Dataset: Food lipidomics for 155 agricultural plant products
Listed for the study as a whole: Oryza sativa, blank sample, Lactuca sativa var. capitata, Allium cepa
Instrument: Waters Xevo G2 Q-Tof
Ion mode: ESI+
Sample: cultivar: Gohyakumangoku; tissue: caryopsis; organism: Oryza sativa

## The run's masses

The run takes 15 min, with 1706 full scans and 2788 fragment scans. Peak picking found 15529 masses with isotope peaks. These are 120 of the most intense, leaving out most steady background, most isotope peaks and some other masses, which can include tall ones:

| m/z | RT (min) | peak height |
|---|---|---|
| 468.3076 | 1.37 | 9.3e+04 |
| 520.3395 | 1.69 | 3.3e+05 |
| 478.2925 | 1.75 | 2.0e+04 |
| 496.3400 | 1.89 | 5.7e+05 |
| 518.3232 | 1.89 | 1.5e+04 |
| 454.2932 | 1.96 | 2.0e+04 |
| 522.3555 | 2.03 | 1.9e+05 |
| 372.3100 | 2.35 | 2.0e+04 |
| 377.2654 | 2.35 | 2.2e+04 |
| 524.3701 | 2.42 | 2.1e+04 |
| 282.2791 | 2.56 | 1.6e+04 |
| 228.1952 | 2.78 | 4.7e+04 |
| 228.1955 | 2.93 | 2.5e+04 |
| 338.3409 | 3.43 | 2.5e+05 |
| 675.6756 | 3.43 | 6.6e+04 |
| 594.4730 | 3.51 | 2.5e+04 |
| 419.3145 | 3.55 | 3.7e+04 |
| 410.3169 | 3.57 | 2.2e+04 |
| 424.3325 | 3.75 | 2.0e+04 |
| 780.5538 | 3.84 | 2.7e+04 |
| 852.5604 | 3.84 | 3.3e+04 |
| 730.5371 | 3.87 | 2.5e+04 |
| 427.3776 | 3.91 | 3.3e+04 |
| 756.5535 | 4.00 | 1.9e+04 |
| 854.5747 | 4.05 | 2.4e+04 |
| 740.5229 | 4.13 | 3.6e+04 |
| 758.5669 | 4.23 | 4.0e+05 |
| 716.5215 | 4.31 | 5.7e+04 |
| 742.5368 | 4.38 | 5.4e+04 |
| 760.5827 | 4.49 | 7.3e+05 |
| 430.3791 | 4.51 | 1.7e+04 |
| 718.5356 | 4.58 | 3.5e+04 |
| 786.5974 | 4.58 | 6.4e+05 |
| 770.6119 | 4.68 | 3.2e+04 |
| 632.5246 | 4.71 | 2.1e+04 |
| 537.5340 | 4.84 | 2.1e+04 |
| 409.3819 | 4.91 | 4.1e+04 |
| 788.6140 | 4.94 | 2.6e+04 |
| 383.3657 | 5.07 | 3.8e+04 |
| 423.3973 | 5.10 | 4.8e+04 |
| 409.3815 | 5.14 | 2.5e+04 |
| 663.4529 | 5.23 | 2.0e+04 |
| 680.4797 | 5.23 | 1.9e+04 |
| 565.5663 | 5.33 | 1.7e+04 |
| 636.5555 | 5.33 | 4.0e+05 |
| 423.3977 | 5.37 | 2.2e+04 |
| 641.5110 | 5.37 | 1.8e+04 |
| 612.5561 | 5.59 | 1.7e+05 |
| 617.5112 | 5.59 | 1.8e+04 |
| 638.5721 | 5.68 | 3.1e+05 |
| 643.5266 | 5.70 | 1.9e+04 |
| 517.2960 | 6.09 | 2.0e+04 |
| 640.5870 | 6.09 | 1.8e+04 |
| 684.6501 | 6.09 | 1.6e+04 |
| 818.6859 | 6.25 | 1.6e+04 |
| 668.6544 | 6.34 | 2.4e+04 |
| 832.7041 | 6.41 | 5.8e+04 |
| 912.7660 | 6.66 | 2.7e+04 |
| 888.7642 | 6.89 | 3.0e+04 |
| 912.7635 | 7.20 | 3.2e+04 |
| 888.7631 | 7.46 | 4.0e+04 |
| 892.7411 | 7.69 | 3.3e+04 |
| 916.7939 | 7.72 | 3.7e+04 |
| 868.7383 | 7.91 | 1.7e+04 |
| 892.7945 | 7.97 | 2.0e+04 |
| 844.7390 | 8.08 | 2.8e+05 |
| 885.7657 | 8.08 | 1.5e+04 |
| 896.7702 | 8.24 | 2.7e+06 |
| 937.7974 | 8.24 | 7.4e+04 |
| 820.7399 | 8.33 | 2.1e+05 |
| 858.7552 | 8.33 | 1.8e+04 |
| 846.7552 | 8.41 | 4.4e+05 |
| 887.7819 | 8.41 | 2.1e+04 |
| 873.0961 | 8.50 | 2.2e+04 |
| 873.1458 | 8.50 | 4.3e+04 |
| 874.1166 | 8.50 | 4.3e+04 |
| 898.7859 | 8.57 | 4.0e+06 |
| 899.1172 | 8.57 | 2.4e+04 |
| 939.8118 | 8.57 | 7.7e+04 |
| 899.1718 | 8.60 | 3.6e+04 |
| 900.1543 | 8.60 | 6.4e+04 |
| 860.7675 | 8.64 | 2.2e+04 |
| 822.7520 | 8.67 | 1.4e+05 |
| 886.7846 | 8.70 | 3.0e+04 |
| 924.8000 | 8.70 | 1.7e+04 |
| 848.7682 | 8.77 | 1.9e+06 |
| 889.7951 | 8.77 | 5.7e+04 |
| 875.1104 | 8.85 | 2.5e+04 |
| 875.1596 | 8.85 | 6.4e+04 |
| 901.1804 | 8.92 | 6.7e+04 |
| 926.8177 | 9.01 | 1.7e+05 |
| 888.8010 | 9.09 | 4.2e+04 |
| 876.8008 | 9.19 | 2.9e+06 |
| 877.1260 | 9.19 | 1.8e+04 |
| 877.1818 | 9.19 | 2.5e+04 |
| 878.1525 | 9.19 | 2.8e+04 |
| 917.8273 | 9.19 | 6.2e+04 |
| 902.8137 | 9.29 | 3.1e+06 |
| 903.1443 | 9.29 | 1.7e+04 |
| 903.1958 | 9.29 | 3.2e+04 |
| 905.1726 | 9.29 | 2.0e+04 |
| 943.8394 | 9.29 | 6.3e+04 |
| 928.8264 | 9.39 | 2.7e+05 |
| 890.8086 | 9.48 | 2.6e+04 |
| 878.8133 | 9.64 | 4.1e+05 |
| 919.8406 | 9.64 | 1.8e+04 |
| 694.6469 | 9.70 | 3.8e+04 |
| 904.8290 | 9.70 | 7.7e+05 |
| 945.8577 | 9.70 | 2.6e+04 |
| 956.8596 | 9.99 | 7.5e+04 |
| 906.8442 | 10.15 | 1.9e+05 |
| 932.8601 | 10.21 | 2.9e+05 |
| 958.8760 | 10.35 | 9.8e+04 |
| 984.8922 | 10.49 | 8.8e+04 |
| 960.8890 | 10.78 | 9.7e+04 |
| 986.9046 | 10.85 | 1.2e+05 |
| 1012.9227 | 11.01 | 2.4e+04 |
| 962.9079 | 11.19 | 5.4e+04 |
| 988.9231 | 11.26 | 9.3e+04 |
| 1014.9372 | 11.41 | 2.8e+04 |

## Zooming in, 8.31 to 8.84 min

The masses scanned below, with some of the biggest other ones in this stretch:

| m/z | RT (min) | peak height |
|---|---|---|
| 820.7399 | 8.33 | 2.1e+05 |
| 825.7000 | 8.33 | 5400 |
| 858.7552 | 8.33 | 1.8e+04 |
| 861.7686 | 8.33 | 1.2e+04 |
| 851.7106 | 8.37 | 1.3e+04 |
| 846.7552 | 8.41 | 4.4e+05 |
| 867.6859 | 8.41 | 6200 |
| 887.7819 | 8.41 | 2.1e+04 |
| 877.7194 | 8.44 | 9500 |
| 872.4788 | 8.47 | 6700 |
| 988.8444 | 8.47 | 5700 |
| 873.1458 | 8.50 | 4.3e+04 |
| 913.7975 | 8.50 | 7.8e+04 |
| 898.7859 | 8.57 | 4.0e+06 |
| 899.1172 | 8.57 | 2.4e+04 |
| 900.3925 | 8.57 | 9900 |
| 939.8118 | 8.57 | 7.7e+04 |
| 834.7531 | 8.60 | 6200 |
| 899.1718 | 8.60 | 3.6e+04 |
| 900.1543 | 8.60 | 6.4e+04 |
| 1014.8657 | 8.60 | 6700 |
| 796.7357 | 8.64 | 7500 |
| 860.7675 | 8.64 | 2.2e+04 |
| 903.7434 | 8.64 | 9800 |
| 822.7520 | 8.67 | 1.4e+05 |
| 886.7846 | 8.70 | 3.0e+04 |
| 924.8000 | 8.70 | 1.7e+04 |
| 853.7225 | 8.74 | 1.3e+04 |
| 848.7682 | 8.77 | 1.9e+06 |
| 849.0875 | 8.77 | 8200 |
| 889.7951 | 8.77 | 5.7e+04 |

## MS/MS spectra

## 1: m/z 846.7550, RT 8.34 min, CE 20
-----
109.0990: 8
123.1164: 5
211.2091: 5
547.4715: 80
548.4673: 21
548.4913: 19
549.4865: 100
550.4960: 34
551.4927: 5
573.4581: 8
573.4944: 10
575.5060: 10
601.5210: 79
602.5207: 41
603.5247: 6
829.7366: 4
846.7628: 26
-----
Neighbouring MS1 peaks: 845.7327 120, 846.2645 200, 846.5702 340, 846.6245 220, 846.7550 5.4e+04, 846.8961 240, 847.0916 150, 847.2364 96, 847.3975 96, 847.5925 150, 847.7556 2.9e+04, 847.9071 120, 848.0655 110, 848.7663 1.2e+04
Composition C53H100NO6+; not identified further. Confidence 0.99.
Peak assignments: 123.1164 C9H15+; 547.4715 C35H63O4+; 548.4673 C34H62NO4+; 548.4913 C31H66NO6+; 549.4865 C35H65O4+; 575.5060 C37H67O4+; 601.5210 C39H69O4+; 846.7628 precursor

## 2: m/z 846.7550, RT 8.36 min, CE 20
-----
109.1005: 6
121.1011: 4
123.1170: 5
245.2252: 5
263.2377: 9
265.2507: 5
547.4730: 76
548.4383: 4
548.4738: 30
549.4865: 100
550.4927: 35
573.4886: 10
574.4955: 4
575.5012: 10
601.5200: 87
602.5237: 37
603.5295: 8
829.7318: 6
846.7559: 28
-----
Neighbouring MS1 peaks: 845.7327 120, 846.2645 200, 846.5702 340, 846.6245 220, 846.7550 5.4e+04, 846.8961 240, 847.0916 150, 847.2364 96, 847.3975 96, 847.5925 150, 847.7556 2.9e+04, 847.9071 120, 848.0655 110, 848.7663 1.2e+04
Level 3: TG 50:3 | C53H96O6 | [M+NH4]+.
Peak assignments: 109.1005 C8H13+; 121.1011 C9H13+; 123.1170 C9H15+; 245.2252 C18H29+; 263.2377 C18H31O+; 265.2507 C18H33O+; 547.4730 C35H63O4+; 549.4865 C35H65O4+; 573.4886 C37H65O4+; 575.5012 C37H67O4+; 601.5200 C39H69O4+; 829.7318 C53H97O6+ (loss of NH3); 846.7559 precursor

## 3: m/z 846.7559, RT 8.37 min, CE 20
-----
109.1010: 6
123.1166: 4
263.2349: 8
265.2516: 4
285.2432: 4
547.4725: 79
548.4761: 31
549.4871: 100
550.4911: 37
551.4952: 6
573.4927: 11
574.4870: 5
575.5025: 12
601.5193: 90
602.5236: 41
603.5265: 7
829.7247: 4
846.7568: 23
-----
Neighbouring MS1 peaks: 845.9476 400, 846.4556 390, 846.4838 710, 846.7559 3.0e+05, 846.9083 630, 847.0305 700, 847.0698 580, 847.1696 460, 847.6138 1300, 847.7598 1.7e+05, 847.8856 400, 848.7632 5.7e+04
[M+NH4]+ of TG 50:3, C53H96O6 (rule-based lipid annotation).
Peak assignments: 109.1010 C8H13+; 123.1166 C9H15+; 263.2349 C18H31O+; 265.2516 C18H33O+; 285.2432 C17H33O3+; 547.4725 C35H63O4+; 549.4871 C35H65O4+; 573.4927 C37H65O4+; 574.4870 C36H64NO4+; 575.5025 C37H67O4+; 601.5193 C39H69O4+; 829.7247 C53H97O6+ (loss of NH3); 846.7568 precursor

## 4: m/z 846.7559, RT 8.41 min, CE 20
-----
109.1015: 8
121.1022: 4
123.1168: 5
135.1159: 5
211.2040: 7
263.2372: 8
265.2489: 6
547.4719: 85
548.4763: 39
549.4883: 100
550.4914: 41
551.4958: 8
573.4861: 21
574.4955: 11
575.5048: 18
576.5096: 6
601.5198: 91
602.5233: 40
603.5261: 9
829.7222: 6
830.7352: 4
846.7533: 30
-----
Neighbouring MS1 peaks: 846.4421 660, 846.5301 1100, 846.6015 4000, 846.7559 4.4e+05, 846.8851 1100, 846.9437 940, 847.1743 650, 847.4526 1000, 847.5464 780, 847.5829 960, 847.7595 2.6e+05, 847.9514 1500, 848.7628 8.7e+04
triacylglycerol; TG 50:3; C53H96O6; [M+NH4]+.
Peak assignments: 109.1015 C8H13+; 121.1022 C9H13+; 123.1168 C9H15+; 135.1159 C10H15+; 211.2040 C14H27O+; 263.2372 C18H31O+; 547.4719 C35H63O4+; 549.4883 C35H65O4+; 573.4861 C37H65O4+; 575.5048 C37H67O4+; 601.5198 C39H69O4+; 829.7222 C53H97O6+ (loss of NH3); 846.7533 precursor

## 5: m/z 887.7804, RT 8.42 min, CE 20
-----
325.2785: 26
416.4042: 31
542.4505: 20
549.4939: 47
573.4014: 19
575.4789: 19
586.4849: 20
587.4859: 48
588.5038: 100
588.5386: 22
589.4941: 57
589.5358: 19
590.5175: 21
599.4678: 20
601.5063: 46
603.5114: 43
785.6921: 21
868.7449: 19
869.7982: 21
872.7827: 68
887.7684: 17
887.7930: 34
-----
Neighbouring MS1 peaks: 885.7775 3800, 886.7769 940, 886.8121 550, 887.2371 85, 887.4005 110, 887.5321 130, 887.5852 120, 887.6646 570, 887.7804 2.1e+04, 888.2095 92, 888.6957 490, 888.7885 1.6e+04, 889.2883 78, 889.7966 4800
Composition C55H103N2O6+; not identified further. Another ion of the same compound would help confirm this. Confidence 0.97.
Peak assignments: 575.4789 C35H63N2O4+; 586.4849 C37H64NO4+; 588.5038 C37H66NO4+; 588.5386 C38H70NO3+; 589.4941 C36H65N2O4+; 589.5358 C35H73O6+; 590.5175 C37H68NO4+; 603.5114 C37H67N2O4+; 785.6921 C53H89N2O2+

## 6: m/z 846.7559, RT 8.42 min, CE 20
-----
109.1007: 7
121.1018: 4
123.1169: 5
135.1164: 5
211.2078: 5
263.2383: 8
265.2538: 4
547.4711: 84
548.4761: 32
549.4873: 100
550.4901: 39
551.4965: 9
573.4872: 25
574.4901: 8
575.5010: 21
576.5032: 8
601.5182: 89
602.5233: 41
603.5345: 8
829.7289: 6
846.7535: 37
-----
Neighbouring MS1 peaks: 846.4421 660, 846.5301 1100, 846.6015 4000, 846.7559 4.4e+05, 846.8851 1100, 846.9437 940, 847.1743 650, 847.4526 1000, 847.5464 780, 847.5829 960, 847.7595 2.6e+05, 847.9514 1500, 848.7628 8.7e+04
Lipid: TG 50:3 (C53H96O6, [M+NH4]+).
Peak assignments: 109.1007 C8H13+; 121.1018 C9H13+; 123.1169 C9H15+; 135.1164 C10H15+; 263.2383 C18H31O+; 265.2538 C18H33O+; 547.4711 C35H63O4+; 549.4873 C35H65O4+; 573.4872 C37H65O4+; 575.5010 C37H67O4+; 601.5182 C39H69O4+; 603.5345 C39H71O4+; 829.7289 C53H97O6+ (loss of NH3); 846.7535 precursor

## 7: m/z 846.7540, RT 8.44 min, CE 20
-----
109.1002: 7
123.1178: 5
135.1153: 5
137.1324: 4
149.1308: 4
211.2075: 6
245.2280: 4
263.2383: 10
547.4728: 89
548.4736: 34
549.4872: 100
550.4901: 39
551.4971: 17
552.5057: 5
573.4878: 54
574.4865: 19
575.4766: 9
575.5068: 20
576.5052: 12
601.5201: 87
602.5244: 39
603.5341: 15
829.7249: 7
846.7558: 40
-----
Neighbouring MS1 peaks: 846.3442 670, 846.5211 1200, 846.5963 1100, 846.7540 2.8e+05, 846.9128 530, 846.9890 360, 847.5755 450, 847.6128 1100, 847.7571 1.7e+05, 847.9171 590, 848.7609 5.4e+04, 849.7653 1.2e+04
[M+NH4]+ of TG 50:3, C53H96O6 (rule-based lipid annotation). Only the total of carbons and double bonds is known.
Peak assignments: 109.1002 C8H13+; 123.1178 C9H15+; 137.1324 C10H17+; 211.2075 C14H27O+; 245.2280 C18H29+; 263.2383 C18H31O+; 547.4728 C35H63O4+; 549.4872 C35H65O4+; 573.4878 C37H65O4+; 574.4865 C36H64NO4+; 575.5068 C37H67O4+; 601.5201 C39H69O4+; 603.5341 C39H71O4+; 829.7249 C53H97O6+ (loss of NH3); 846.7558 precursor

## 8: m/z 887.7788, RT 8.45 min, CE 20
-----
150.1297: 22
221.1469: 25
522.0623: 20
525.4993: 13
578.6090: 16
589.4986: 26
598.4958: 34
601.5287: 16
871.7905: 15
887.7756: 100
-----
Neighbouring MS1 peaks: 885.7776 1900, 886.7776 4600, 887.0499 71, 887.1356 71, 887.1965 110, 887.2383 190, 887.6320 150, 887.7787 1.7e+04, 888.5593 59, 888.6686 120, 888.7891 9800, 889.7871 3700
Composition C55H103N2O6+; not identified further. Another ion of the same compound would help confirm this. Confidence 0.97.
Peak assignments: 589.4986 C36H65N2O4+; 601.5287 C38H69N2O3+; 887.7756 precursor

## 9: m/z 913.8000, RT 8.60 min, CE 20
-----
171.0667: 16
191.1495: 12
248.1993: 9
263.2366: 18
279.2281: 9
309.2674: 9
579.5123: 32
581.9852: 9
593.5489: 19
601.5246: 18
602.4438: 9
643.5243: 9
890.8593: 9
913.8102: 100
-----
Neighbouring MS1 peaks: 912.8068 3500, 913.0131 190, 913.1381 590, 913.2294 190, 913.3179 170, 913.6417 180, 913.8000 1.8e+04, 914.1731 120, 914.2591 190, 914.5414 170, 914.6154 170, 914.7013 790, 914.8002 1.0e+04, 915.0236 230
Composition C57H105N2O6+; not identified further. Another ion of the same compound would help confirm this. Confidence 0.96.
Peak assignments: 248.1993 C16H26NO+; 263.2366 C18H31O+; 279.2281 C13H31N2O4+; 593.5489 C38H73O4+; 602.4438 C36H60NO6+; 643.5243 C41H71O5+

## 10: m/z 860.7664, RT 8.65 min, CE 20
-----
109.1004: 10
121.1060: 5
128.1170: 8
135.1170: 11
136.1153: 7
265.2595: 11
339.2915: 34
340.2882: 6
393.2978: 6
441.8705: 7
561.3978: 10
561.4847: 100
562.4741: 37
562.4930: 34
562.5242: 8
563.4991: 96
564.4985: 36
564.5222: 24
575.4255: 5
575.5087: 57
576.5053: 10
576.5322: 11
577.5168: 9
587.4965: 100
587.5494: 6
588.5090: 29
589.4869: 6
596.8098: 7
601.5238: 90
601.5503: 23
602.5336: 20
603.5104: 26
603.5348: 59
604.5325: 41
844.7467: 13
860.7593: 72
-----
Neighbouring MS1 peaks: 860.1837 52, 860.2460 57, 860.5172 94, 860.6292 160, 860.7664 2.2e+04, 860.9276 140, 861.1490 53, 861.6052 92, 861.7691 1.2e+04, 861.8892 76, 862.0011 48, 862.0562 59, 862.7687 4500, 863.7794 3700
The ion is best explained as C54H102NO6+.
Peak assignments: 109.1004 C8H13+; 135.1170 C10H15+; 339.2915 C21H39O3+; 393.2978 C24H41O4+; 561.4847 C36H65O4+; 562.5242 C36H68NO3+; 563.4991 C36H67O4+; 564.4985 C35H66NO4+; 576.5322 C37H70NO3+; 577.5168 C37H69O4+; 589.4869 C37H65O5+; 601.5238 C39H69O4+; 601.5503 C40H73O3+; 602.5336 C35H72NO6+; 603.5348 C39H71O4+; 604.5325 C38H70NO4+

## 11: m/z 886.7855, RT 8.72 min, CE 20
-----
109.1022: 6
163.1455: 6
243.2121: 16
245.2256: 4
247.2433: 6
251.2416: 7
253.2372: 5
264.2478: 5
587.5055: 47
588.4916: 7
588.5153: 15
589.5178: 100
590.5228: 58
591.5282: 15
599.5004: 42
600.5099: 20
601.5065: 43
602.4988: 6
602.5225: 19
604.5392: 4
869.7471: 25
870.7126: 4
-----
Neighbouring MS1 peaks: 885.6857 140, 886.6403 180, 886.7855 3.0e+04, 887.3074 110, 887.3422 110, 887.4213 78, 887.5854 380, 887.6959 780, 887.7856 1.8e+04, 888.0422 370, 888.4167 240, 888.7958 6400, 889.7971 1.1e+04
Composition C56H104NO6+; not identified further. Confidence 1.00.
Peak assignments: 109.1022 C8H13+; 243.2121 C18H27+; 245.2256 C18H29+; 247.2433 C18H31+; 587.5055 C38H67O4+; 588.5153 C34H70NO6+; 589.5178 C38H69O4+; 599.5004 C39H67O4+

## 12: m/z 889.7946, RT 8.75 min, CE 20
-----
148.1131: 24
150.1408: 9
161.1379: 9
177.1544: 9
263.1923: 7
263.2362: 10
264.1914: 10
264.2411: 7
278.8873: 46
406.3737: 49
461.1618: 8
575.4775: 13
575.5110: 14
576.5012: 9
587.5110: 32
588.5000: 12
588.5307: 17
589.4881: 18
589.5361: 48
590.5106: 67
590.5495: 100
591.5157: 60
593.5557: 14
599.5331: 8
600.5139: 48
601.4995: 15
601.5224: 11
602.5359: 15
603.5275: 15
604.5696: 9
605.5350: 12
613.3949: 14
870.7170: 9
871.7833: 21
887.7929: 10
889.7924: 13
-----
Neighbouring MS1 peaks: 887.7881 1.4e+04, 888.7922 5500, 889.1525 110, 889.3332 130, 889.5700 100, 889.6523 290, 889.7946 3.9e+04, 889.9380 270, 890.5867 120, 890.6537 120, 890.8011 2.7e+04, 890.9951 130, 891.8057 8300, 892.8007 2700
Composition C55H105N2O6+; not identified further. Another ion of the same compound would help confirm this. Confidence 0.94.
Peak assignments: 148.1131 C10H14N+; 263.2362 C18H31O+; 575.4775 C35H63N2O4+; 576.5012 C36H66NO4+; 588.5000 C37H66NO4+; 589.5361 C35H73O6+; 590.5106 C37H68NO4+; 590.5495 C38H72NO3+; 599.5331 C35H71N2O5+; 601.5224 C39H69O4+; 602.5359 C35H72NO6+; 603.5275 C34H71N2O6+; 604.5696 C39H74NO3+; 871.7833 C55H103N2O5+ (loss of H2O); 889.7924 precursor

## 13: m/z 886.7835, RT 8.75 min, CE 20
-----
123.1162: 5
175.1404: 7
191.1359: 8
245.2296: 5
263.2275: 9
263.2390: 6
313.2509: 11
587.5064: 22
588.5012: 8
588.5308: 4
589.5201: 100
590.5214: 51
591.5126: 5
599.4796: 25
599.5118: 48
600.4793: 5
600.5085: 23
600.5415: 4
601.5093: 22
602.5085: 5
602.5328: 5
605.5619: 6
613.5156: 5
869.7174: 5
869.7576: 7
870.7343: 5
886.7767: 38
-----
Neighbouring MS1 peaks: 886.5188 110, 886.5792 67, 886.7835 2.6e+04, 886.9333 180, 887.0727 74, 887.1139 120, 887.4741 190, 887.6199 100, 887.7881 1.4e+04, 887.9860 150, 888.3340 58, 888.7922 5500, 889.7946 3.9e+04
Composition C56H104NO6+; not identified further. Confidence 0.98. Likely class: Glycerolipids.
Peak assignments: 123.1162 C9H15+; 263.2390 C18H31O+; 313.2509 C22H33O+; 587.5064 C38H67O4+; 588.5012 C37H66NO4+; 589.5201 C38H69O4+; 602.5328 C35H72NO6+; 613.5156 C40H69O4+; 869.7576 C56H101O6+ (loss of NH3); 886.7767 precursor

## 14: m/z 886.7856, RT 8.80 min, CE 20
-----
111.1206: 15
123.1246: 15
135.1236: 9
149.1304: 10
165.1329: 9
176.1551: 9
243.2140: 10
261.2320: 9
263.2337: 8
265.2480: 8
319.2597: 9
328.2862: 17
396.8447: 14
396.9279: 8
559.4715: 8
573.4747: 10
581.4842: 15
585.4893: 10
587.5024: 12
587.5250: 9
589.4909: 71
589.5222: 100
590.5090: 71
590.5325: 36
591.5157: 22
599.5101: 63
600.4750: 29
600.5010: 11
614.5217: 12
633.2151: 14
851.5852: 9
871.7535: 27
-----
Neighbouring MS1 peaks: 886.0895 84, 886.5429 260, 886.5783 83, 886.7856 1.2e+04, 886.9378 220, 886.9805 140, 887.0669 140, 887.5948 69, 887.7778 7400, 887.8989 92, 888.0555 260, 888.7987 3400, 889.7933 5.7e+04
Composition C56H104NO6+; not identified further. Confidence 0.99. Likely class: Glycerolipids.
Peak assignments: 328.2862 C19H38NO3+; 559.4715 C36H63O4+; 585.4893 C38H65O4+; 587.5024 C38H67O4+; 587.5250 C35H71O6+; 589.5222 C38H69O4+; 590.5325 C34H72NO6+; 600.5010 C38H66NO4+

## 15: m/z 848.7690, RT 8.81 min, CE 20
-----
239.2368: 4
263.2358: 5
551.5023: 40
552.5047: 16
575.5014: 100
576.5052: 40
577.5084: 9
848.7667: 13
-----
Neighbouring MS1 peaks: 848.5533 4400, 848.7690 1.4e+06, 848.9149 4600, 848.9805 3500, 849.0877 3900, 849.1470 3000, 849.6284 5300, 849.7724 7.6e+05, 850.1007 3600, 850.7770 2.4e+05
triacylglycerol; TG 50:2; C53H98O6; [M+NH4]+. Sum composition; the individual chains are not resolved.
Peak assignments: 239.2368 C16H31O+; 263.2358 C18H31O+; 551.5023 C35H67O4+; 575.5014 C37H67O4+; 848.7667 precursor

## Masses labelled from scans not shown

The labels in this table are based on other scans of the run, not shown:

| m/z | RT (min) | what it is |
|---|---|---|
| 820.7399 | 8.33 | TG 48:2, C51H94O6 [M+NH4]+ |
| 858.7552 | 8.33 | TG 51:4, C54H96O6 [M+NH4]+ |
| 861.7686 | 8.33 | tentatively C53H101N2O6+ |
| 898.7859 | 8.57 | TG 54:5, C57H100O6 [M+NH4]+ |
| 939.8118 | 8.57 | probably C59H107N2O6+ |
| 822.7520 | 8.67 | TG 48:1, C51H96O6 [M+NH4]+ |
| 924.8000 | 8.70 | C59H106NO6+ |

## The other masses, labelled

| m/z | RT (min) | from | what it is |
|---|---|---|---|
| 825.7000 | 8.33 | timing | probably [M+Na]+ of the molecule that gives 820.7399 (TG 48:2) |
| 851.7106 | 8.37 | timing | probably [M+Na]+ of the molecule that gives 846.7552 (TG 50:3) |
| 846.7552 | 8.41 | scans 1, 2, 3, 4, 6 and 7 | TG 50:3, C53H96O6 [M+NH4]+ |
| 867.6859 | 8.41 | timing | probably [M+K]+ of the molecule that gives 846.7552 (TG 50:3) |
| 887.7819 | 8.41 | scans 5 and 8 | probably C55H103N2O6+ |
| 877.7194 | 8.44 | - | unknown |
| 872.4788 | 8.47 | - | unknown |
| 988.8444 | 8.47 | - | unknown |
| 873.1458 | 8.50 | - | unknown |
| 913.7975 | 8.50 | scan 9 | probably C57H105N2O6+ |
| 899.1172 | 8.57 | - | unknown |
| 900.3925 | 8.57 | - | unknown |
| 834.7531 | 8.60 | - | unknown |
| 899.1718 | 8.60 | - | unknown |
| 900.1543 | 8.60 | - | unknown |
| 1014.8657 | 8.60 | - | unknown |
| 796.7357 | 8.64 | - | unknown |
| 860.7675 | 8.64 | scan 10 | C54H102NO6+ |
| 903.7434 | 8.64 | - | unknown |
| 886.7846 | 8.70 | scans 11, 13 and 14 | C56H104NO6+ |
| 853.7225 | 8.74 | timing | probably [M+Na]+ of the molecule that gives 848.7682 (TG 50:2) |
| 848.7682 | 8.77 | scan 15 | TG 50:2, C53H98O6 [M+NH4]+ |
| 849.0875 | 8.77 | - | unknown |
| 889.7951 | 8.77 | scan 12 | probably C55H105N2O6+ |

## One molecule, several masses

- At 8.33 min, 2 masses probably come from one molecule, TG 48:2 (C51H94O6): 820.7399 [M+NH4]+ and 825.7000 [M+Na]+.
- At 8.41 min, 3 masses probably come from one molecule, TG 50:3 (C53H96O6): 846.7552 [M+NH4]+, 851.7106 [M+Na]+ and 867.6859 [M+K]+.
- At 8.77 min, 2 masses probably come from one molecule, TG 50:2 (C53H98O6): 848.7682 [M+NH4]+ and 853.7225 [M+Na]+.